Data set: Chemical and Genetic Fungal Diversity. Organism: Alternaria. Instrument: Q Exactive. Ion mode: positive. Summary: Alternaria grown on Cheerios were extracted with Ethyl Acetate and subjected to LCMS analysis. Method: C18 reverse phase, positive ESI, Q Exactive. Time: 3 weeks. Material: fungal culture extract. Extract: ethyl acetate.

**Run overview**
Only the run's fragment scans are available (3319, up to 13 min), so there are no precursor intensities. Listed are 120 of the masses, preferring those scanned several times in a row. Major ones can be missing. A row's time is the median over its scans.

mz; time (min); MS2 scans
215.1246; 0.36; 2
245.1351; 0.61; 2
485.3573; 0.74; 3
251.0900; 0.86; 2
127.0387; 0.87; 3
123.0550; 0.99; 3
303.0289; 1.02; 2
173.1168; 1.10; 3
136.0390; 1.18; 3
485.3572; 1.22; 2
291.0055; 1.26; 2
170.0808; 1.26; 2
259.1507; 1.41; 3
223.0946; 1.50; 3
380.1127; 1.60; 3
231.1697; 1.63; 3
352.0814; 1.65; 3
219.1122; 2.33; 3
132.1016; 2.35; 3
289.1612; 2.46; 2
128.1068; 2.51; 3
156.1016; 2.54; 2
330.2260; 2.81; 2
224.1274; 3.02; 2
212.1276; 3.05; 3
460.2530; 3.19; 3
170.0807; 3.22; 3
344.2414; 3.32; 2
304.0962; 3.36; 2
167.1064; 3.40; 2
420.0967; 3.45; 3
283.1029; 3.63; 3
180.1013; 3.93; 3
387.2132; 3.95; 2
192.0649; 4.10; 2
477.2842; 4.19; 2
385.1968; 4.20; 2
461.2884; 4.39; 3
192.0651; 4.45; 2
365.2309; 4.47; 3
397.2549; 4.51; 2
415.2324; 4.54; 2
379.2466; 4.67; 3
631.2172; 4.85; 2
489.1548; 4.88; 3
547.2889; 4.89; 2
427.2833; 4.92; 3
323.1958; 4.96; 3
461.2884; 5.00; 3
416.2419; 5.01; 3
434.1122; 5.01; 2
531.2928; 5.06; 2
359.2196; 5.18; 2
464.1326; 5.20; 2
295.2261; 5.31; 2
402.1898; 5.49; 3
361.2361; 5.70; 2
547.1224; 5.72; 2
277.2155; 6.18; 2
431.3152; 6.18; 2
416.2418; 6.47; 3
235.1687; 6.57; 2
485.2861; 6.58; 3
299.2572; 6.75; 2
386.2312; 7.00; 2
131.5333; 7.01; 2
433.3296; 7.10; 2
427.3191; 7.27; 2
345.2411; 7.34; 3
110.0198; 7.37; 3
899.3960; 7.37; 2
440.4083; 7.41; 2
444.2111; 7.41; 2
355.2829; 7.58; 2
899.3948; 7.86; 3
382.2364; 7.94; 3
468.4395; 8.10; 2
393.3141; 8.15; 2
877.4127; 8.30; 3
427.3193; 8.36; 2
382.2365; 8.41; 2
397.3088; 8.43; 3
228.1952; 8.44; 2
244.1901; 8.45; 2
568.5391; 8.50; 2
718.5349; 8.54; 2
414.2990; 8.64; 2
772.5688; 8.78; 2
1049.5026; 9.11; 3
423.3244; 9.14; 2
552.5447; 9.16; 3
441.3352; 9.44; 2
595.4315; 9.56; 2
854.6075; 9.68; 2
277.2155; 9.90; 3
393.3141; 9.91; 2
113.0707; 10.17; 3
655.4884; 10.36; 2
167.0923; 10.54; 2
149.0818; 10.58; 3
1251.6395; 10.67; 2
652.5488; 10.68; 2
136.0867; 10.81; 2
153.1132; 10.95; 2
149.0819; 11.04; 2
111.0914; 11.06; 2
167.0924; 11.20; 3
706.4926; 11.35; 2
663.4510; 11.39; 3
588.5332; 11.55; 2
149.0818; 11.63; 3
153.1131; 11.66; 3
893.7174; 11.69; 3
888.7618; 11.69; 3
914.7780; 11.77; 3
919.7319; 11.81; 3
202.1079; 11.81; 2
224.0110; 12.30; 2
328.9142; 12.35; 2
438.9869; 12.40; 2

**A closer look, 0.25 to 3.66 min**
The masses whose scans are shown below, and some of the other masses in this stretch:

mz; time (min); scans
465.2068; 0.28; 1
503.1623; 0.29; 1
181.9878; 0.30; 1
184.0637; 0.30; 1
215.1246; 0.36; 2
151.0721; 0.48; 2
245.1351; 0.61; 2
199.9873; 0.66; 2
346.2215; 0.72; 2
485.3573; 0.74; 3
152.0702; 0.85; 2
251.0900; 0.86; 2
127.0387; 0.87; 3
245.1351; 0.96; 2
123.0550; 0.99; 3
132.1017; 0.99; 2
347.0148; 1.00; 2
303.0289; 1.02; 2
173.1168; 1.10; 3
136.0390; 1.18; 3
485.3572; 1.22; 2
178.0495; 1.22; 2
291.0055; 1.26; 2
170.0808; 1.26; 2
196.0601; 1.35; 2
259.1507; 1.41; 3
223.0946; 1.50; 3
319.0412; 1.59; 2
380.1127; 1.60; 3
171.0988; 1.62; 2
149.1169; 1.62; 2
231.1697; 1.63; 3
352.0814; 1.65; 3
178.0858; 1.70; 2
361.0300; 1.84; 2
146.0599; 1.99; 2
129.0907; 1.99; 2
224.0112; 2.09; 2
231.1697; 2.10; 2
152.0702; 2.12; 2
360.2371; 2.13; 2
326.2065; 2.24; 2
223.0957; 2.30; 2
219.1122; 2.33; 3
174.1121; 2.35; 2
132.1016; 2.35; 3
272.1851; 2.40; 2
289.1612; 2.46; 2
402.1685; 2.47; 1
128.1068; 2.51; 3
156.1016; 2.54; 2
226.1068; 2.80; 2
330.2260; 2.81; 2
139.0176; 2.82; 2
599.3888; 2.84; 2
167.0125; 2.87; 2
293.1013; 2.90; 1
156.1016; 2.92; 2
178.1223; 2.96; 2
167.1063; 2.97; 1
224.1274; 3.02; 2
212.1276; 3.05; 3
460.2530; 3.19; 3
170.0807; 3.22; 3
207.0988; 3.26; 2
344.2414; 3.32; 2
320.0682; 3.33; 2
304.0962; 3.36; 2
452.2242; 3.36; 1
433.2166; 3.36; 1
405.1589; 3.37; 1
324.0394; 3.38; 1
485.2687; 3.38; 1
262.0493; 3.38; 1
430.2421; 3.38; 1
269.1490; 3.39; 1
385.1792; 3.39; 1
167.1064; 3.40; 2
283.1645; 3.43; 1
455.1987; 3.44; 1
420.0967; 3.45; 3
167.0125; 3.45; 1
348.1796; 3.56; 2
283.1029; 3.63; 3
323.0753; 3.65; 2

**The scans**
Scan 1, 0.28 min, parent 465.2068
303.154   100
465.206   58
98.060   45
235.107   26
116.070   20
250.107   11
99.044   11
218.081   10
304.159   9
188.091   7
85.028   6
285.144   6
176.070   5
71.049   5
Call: Tentatively COC1=C(NC(CCC(N)=O)COC2OC(CO)C(O)C(O)C2O)CC(O)(CO)CC1=O or a related isomer (C19H32N2O11, [M+H]+). Confidence 0.52.
Fragment ions:
465.206 = precursor
303.154 = C13H23N2O6+ (C6H10O5 lost)
285.144 = C13H21N2O5+ (C6H12O6 lost)
250.107 = C13H16NO4+
235.107 = C12H15N2O3+
218.081 = C12H12NO3+
188.091 = C8H14NO4+
176.070 = C10H10NO2+
116.070 = C5H10NO2+
99.044 = C5H7O2+
98.060 = C5H8NO+
85.028 = C4H5O2+
71.049 = C4H7O+
Structure candidates for C19H32N2O11 [M+H]+, most likely first:
COC1=C(NC(CCC(N)=O)COC2OC(CO)C(O)C(O)C2O)CC(O)(CO)CC1=O: 0.26
COC1=C(NC(CCC(N)=O)COC2C(CO)OC(O)C(O)C2O)CC(O)(CO)CC1=O: 0.13
not listed: 0.61

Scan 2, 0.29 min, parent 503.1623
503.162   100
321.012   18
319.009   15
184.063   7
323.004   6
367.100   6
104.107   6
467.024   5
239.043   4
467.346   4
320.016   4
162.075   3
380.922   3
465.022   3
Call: Appears at about the same time as scan 1, and the two masses fit one molecule, C19H32N2O11, as [M+H]+ there and [M+K]+ here. So this ion is probably C19H32KN2O11+.

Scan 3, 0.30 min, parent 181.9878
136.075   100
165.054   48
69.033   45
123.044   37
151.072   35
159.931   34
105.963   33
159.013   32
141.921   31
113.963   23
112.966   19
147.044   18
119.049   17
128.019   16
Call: Likely inorganic or metal-containing ion. This scan alone may not settle the call. Confidence 0.78.

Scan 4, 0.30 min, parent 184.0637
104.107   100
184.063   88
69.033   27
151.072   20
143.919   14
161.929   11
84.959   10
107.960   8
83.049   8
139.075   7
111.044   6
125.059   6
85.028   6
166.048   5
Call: [M+H]+ of C5H13NO4S; best candidate, uncertain: choline sulfate, C[N+](C)(C)CCOS(=O)(=O)[O-]. Confidence 0.66. Likely class: Organic sulfuric acids and derivatives. This scan alone may not settle the call.
Fragment ions:
184.063 = precursor
104.107 = C5H14NO+ (SO3 lost)
85.028 = C4H5O2+
83.049 = C5H7O+
69.033 = C4H5O+
Structure candidates for C5H13NO4S [M+H]+, most likely first:
choline sulfate, C[N+](C)(C)CCOS(=O)(=O)[O-]: 0.66
not listed: 0.34

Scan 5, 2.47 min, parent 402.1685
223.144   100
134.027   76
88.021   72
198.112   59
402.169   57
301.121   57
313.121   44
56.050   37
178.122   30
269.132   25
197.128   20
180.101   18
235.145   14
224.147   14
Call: C17H28N3O6S+; most likely C17H27N3O6S as [M+H]+. No structure assigned. Confidence 0.93. Likely class: Carboxylic acids and derivatives.
Fragment ions:
402.169 = precursor
313.121 = C14H21N2O4S+ (C3H7NO2 lost)
301.121 = C13H21N2O4S+ (C4H7NO2 lost)
269.132 = C13H21N2O2S+ (C4H7NO4 lost)
223.144 = C12H19N2O2+ (C5H9NO4S lost)
198.112 = C10H16NO3+
197.128 = C10H17N2O2+
180.101 = C10H14NO2+
178.122 = C11H16NO+
134.027 = C4H8NO2S+
88.021 = C3H6NS+
56.050 = C3H6N+

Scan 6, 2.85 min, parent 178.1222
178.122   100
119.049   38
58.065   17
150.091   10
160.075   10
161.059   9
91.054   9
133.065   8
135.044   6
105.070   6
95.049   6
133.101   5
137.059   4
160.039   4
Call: C11H16NO+; most likely C11H15NO as [M+H]+. No structure assigned. This scan alone may not settle the call. Confidence 0.84.
Fragment ions:
178.122 = precursor
150.091 = C9H12NO+ (C2H4 lost)
133.101 = C10H13+ (CH3NO lost)
133.065 = C9H9O+ (C2H7N lost)
119.049 = C8H7O+ (C3H9N lost)
105.070 = C8H9+ (C3H7NO lost)
95.049 = C6H7O+ (C5H9N lost)
91.054 = C7H7+ (C4H9NO lost)
58.065 = C3H8N+ (C8H8O lost)
Structure candidates, most likely first:
Deterenol, CC(C)NCC(O)c1ccc(O)cc1 as [M+H-H2O]+: 0.06
6-propan-2-yl-4,5-dihydro-1-benzofuran-7-amine, CC(C)C1=C(N)c2occc2CC1 as [M+H]+: 0.03
NCC1c2occc2CCC12CC2 as [M+H]+: 0.03
not listed: 0.88

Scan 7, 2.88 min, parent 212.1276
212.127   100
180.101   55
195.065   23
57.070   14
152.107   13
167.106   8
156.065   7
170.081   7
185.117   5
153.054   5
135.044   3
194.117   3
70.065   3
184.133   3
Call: C11H18NO3+; most likely C11H17NO3 as [M+H]+. No structure assigned. Confidence 0.84.
Fragment ions:
212.127 = precursor
194.117 = C11H16NO2+ (H2O lost)
185.117 = C10H17O3+ (HCN lost)
184.133 = C10H18NO2+ (CO lost)
180.101 = C10H14NO2+ (CH4O lost)
170.081 = C8H12NO3+ (C3H6 lost)
167.106 = C10H15O2+ (CH3NO lost)
156.065 = C7H10NO3+ (C4H8 lost)
153.054 = C8H9O3+ (C3H9N lost)
152.107 = C9H14NO+ (C2H4O2 lost)
135.044 = C8H7O2+
70.065 = C4H8N+ (C7H10O3 lost)
57.070 = C4H9+ (C7H9NO3 lost)

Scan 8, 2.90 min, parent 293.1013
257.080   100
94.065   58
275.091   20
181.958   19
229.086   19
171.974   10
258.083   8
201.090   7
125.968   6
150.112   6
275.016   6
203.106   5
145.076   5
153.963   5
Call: [M+H]+ of C15H16O6; probably Altenuene, COc1cc(O)c2c(c1)C1=CC(O)C(O)CC1(C)OC2=O or a near isomer. Confidence 0.77.
Fragment ions:
275.091 = C15H15O5+ (H2O lost)
257.080 = C15H13O4+ (2 H2O lost)
229.086 = C14H13O3+ (CH2O2 + H2O lost)
203.106 = C13H15O2+ (C2H2O4 lost)
201.090 = C13H13O2+ (C2H4O4 lost)
Structure candidates for C15H16O6 [M+H]+, most likely first:
Altenuene, COc1cc(O)c2c(c1)C1=CC(O)C(O)CC1(C)OC2=O: 0.48
not listed: 0.52

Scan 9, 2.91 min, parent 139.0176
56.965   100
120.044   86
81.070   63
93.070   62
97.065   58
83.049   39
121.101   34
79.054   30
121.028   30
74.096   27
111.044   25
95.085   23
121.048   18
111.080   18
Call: Formula: undetermined. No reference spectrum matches.

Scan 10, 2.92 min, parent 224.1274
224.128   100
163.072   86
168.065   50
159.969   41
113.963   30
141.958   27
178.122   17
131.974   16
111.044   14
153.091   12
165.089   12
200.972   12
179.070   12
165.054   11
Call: Ion formula probably C12H18NO3+.

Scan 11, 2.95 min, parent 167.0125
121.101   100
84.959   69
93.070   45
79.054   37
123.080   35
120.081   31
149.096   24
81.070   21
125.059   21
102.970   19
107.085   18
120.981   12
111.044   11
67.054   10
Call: Reads as calcium adduct ion (CaC5H7N2O2+). This scan alone may not settle the call. Confidence 0.84.

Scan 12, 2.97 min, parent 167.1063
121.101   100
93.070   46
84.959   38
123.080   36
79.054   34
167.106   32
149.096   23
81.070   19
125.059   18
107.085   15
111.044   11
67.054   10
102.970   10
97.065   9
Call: C10H15O2+; most likely C10H14O2 as [M+H]+. No structure assigned. Confidence 0.75.
Fragment ions:
167.106 = precursor
149.096 = C10H13O+ (H2O lost)
125.059 = C7H9O2+ (C3H6 lost)
123.080 = C8H11O+ (C2H4O lost)
121.101 = C9H13+ (CH2O2 lost)
111.044 = C6H7O2+ (C4H8 lost)
107.085 = C8H11+ (C2H4O2 lost)
97.065 = C6H9O+ (C4H6O lost)
93.070 = C7H9+ (C3H6O2 lost)
81.070 = C6H9+ (C4H6O2 lost)
79.054 = C6H7+ (C4H8O2 lost)
67.054 = C5H7+ (C5H8O2 lost)
Structure candidates for C10H14O2 [M+H]+, most likely first:
Perillic acid, C=C(C)C1CC=C(C(=O)O)CC1: 0.20
myrtenic acid, CC1(C)C2CC=C(C(=O)O)C1C2: 0.06
not listed: 0.74

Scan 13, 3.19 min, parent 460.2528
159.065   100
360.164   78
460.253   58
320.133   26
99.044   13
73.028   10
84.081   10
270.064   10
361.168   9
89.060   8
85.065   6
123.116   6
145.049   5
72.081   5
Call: C22H38NO9+; most likely C22H37NO9 as [M+H]+. No structure assigned. Confidence 0.78.
Fragment ions:
460.253 = precursor
360.164 = C16H26NO8+ (C6H12O lost)
320.133 = C13H22NO8+ (C9H16O lost)
159.065 = C7H11O4+
145.049 = C6H9O4+
123.116 = C9H15+
99.044 = C5H7O2+
89.060 = C4H9O2+
85.065 = C5H9O+
84.081 = C5H10N+
73.028 = C3H5O2+
72.081 = C4H10N+
Structure candidates for C22H37NO9 [M+H]+, most likely first:
COC(=O)CCC(=O)OCCOC(=O)CCC(=O)OCCN1C(C)(C)CC(O)CC1(C)C (in silico): 0.18
not listed: 0.82

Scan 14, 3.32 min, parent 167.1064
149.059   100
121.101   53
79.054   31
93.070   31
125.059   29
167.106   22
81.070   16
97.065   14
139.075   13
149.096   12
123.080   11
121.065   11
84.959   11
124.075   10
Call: C10H15O2+; most likely C10H14O2 as [M+H]+. No structure assigned. Confidence 0.77.
Fragment ions:
167.106 = precursor
149.096 = C10H13O+ (H2O lost)
139.075 = C8H11O2+ (C2H4 lost)
125.059 = C7H9O2+ (C3H6 lost)
123.080 = C8H11O+ (C2H4O lost)
121.101 = C9H13+ (CH2O2 lost)
121.065 = C8H9O+ (C2H6O lost)
97.065 = C6H9O+ (C4H6O lost)
93.070 = C7H9+ (C3H6O2 lost)
81.070 = C6H9+ (C4H6O2 lost)
79.054 = C6H7+ (C4H8O2 lost)

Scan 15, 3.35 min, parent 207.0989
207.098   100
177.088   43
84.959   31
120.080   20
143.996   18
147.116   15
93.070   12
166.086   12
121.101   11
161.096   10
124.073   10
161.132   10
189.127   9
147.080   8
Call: Neutral losses: CH2O to 177.088. Small ions: 121.101 C9H13+, 93.070 C7H9+. Formula: undetermined. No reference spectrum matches.

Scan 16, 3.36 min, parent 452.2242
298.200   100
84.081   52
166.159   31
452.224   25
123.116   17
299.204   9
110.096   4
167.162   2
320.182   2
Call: [M+Na]+ of C21H35NO8; best candidate, uncertain: COC(=O)CCC(=O)OCCN1C(C)(C)CC(OC(=O)CCC(=O)OC)CC1(C)C. Confidence 0.52.
Fragment ions:
452.224 = precursor
298.200 = C16H28NO4+ (C5H7NaO4 lost)
166.159 = C11H20N+
123.116 = C9H15+
84.081 = C5H10N+
Structure candidates for C21H35NO8 [M+Na]+, most likely first:
COC(=O)CCC(=O)OCCN1C(C)(C)CC(OC(=O)CCC(=O)OC)CC1(C)C: 0.52
not listed: 0.48

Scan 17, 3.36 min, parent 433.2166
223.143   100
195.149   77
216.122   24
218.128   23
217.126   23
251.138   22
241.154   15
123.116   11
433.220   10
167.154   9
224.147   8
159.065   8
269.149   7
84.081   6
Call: Small ions: 167.154 C10H19N2+, 159.065 C7H11O4+, 123.116 C9H15+, 84.081 C5H10N+. Formula: undetermined. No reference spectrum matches.

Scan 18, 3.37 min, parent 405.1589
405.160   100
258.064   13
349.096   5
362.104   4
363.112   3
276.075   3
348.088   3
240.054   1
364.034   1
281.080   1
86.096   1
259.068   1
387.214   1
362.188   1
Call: Neutral losses: C3H6 to 363.112, C4H8 to 349.096. Small ions: 86.096 C5H12N+. Formula: undetermined. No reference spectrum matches.

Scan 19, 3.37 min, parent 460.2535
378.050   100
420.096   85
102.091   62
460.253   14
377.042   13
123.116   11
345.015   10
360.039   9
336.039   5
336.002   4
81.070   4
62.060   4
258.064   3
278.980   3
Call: Ion formula probably C22H38NO9+. This scan alone may not settle the call. Some main peaks are unassigned, so the spectrum may be mixed.

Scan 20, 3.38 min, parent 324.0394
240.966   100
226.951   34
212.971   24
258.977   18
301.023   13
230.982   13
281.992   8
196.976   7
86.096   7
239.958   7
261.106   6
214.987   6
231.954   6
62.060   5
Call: Small ions: 86.096 C5H12N+, 62.060 C2H8NO+. Ranked ion formulas (unconfirmed): C12H16Cl2NO5+, score 0.16. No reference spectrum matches.

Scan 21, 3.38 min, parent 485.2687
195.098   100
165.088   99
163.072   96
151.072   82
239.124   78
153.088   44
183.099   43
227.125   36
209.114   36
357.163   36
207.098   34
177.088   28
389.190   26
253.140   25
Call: Formula: undetermined. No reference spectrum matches.

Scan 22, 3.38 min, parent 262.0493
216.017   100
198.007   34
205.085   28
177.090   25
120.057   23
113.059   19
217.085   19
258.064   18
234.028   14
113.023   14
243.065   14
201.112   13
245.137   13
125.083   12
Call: Reads as calcium adduct ion (CaC7H15N4O2Cl+). Confidence 0.59.

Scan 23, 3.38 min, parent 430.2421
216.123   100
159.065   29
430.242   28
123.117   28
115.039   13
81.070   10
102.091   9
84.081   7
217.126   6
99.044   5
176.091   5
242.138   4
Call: Appears at about the same time as scan 16, and the two masses fit one molecule, C21H35NO8, as [M+Na]+ there and [M+H]+ here. Likely COC(=O)CCC(=O)OCCN1C(C)(C)CC(OC(=O)CCC(=O)OC)CC1(C)C (C21H35NO8, [M+H]+). Confidence 0.78. Likely class: Carboxylic acids and derivatives.
Fragment ions:
430.242 = precursor
242.138 = C12H20NO4+ (C9H16O4 lost)
216.123 = C10H18NO4+
176.091 = C7H14NO4+
159.065 = C7H11O4+
123.117 = C9H15+
115.039 = C5H7O3+
102.091 = C5H12NO+
99.044 = C5H7O2+
84.081 = C5H10N+ tetrahydropyridinium (piperidine type)
81.070 = C6H9+
Structure candidates for C21H35NO8 [M+H]+, most likely first:
COC(=O)CCC(=O)OCCN1C(C)(C)CC(OC(=O)CCC(=O)OC)CC1(C)C: 0.78
not listed: 0.22

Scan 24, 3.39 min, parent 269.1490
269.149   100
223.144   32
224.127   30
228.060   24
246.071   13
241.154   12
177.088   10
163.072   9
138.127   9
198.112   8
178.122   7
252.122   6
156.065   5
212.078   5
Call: Ion formula probably C13H21N2O4+. Confidence 0.77.
Fragment ions:
269.149 = precursor
252.122 = C13H18NO4+ (NH3 lost)
241.154 = C12H21N2O3+ (CO lost)
224.127 = C12H18NO3+ (CH3NO lost)
223.144 = C12H19N2O2+ (CH2O2 lost)
212.078 = C9H12N2O4+•
198.112 = C10H16NO3+ (C3H5NO lost)
178.122 = C11H16NO+ (C2H5NO3 lost)
156.065 = C7H10NO3+ (C6H11NO lost)
138.127 = C9H16N+ (C4H5NO4 lost)

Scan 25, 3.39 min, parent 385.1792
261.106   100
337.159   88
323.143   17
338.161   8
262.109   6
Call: Ion formula probably C13H26N6NaO6+. Confidence 0.67.
Fragment ions:
337.159 = C12H22N6NaO4+ (CH4O2 lost)
323.143 = C11H20N6NaO4+ (C2H6O2 lost)
Structure candidates for C13H26N6O6 [M+Na]+, most likely first:
COCN(COC)c1nc(N(CO)CO)nc(N(COC)COC)n1: 0.32
COCN(CO)c1nc(N(CO)COC)nc(N(COC)COC)n1: 0.12
not listed: 0.56

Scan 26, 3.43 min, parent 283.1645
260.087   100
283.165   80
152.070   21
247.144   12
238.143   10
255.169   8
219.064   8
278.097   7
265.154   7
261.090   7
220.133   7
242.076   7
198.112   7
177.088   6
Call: Ion formula probably C14H23N2O4+. This ion alone may not settle the call.

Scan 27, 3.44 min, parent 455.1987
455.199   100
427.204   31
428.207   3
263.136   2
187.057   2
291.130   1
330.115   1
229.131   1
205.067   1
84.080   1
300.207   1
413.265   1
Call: Ion formula probably C19H32N2NaO9+. Confidence 0.51.
Fragment ions:
455.199 = precursor
427.204 = C18H32N2NaO8+ (CO lost)
330.115 = C12H21NNaO8+ (C7H11NO lost)
291.130 = C13H20N2NaO4+ (C6H12O5 lost)
263.136 = C12H20N2NaO3+ (C7H12O6 lost)
187.057 = C6H12NaO5+

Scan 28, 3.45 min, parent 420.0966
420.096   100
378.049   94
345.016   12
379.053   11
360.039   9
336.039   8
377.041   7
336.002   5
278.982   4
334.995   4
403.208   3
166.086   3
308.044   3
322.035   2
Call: Reads as iron adduct ion (FeC18H24N2O6+). Confidence 0.83.

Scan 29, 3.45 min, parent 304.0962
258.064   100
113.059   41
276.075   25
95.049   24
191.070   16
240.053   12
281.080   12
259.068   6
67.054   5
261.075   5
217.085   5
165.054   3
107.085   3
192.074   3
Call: Small ions: 113.059 C6H9O2+, 95.049 C6H7O+, 67.054 C5H7+. Formula: undetermined. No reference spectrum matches.

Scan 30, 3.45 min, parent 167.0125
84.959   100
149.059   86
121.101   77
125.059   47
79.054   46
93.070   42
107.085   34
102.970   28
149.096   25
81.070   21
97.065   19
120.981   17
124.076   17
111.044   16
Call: Likely inorganic or metal-containing ion. This scan alone may not settle the call. Confidence 0.78.

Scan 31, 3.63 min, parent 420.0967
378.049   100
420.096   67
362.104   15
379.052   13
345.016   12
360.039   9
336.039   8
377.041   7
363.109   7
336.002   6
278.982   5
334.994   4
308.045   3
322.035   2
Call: Reads as iron adduct ion (FeC18H24N2O6+). Confidence 0.83.

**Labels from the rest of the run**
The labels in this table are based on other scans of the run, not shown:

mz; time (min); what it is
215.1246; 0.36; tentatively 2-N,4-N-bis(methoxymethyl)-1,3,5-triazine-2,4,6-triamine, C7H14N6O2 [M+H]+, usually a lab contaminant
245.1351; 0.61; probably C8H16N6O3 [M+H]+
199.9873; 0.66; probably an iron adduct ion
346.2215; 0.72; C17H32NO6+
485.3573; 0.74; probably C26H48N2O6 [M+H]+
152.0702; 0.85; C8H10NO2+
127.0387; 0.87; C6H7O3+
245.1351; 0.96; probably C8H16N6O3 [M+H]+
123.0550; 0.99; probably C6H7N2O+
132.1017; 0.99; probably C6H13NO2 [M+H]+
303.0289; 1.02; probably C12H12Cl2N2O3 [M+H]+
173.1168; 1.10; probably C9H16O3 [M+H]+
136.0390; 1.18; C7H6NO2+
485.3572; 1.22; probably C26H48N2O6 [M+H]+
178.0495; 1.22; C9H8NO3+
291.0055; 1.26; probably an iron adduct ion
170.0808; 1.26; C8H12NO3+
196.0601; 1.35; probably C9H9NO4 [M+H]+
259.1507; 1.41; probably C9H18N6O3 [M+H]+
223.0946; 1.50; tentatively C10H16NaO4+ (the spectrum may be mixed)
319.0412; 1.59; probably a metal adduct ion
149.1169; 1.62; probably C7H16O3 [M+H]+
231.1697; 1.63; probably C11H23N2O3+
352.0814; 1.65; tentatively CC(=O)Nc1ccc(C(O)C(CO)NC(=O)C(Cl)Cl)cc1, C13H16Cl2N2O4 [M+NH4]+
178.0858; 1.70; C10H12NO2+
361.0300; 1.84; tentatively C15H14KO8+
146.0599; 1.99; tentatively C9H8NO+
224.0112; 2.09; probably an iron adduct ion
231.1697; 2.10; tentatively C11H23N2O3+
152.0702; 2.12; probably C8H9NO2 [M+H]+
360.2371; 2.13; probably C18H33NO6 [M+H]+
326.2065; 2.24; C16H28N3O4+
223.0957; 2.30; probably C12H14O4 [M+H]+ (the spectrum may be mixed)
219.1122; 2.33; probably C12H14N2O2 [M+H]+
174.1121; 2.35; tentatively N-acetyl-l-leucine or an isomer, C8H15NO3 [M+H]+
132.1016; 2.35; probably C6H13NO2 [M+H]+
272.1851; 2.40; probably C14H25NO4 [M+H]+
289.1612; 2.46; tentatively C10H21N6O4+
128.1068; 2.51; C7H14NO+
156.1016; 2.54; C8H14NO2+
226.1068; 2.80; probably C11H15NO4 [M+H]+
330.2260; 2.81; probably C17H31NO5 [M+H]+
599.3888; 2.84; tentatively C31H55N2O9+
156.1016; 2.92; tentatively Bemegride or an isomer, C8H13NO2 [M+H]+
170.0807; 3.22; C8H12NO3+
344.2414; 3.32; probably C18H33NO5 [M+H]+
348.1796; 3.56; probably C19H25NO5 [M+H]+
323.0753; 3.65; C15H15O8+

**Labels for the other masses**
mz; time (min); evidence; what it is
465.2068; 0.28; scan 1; tentatively COC1=C(NC(CCC(N)=O)COC2OC(CO)C(O)C(O)C2O)CC(O)(CO)CC1=O or an isomer, C19H32N2O11 [M+H]+
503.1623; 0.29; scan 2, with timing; probably [M+K]+ of the molecule that gives 465.2068 (C19H32N2O11)
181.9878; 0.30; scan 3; probably an inorganic or metal-containing ion
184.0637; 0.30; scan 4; tentatively choline sulfate, C5H13NO4S [M+H]+
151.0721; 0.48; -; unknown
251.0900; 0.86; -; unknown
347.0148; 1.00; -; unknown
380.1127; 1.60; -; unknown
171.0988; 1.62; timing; probably [M+Na]+ of the molecule that gives 149.1169 (C7H16O3)
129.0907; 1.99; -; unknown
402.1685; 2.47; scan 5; probably C17H27N3O6S [M+H]+
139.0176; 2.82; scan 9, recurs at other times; unknown (perhaps background, or a peak's tail)
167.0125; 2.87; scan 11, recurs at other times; probably a calcium adduct ion (perhaps background, or a peak's tail)
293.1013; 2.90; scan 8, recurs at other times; likely Altenuene or an isomer, C15H16O6 [M+H]+ (perhaps background, or a peak's tail)
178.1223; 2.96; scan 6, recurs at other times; probably C11H15NO [M+H]+ (perhaps background, or a peak's tail)
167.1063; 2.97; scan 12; probably C10H14O2 [M+H]+
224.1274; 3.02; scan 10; tentatively C12H18NO3+
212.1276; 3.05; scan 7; probably C11H17NO3 [M+H]+
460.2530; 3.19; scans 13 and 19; probably C22H37NO9 [M+H]+
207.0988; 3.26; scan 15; unknown
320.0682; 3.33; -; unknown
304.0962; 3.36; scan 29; unknown
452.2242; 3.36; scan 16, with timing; probably [M+Na]+ of the molecule that gives 430.2421 (C21H35NO8), usually a lab contaminant
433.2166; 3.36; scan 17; unknown
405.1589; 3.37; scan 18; unknown
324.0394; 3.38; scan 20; unknown
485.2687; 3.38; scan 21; unknown
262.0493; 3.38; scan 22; probably a calcium adduct ion
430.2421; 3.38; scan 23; likely COC(=O)CCC(=O)OCCN1C(C)(C)CC(OC(=O)CCC(=O)OC)CC1(C)C, C21H35NO8 [M+H]+, usually a lab contaminant
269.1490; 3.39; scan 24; tentatively C13H21N2O4+
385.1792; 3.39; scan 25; tentatively C13H26N6NaO6+
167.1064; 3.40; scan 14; probably C10H14O2 [M+H]+
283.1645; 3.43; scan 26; tentatively C14H23N2O4+
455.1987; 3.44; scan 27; tentatively C19H32N2NaO9+
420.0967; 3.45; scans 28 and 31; probably an iron adduct ion
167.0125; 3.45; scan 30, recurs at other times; probably an inorganic or metal-containing ion (perhaps background, or a peak's tail)
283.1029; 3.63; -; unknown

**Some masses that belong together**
- At 0.28 min, 2 masses probably come from one molecule, tentatively COC1=C(NC(CCC(N)=O)COC2OC(CO)C(O)C(O)C2O)CC(O)(CO)CC1=O or an isomer (C19H32N2O11): 465.2068 [M+H]+ and 503.1623 [M+K]+.
- At 1.62 min, 2 masses probably come from one molecule, C7H16O3: 149.1169 [M+H]+ and 171.0988 [M+Na]+.
- At 3.38 min, 2 masses probably come from one molecule, likely COC(=O)CCC(=O)OCCN1C(C)(C)CC(OC(=O)CCC(=O)OC)CC1(C)C (C21H35NO8), usually a lab contaminant: 430.2421 [M+H]+ and 452.2242 [M+Na]+.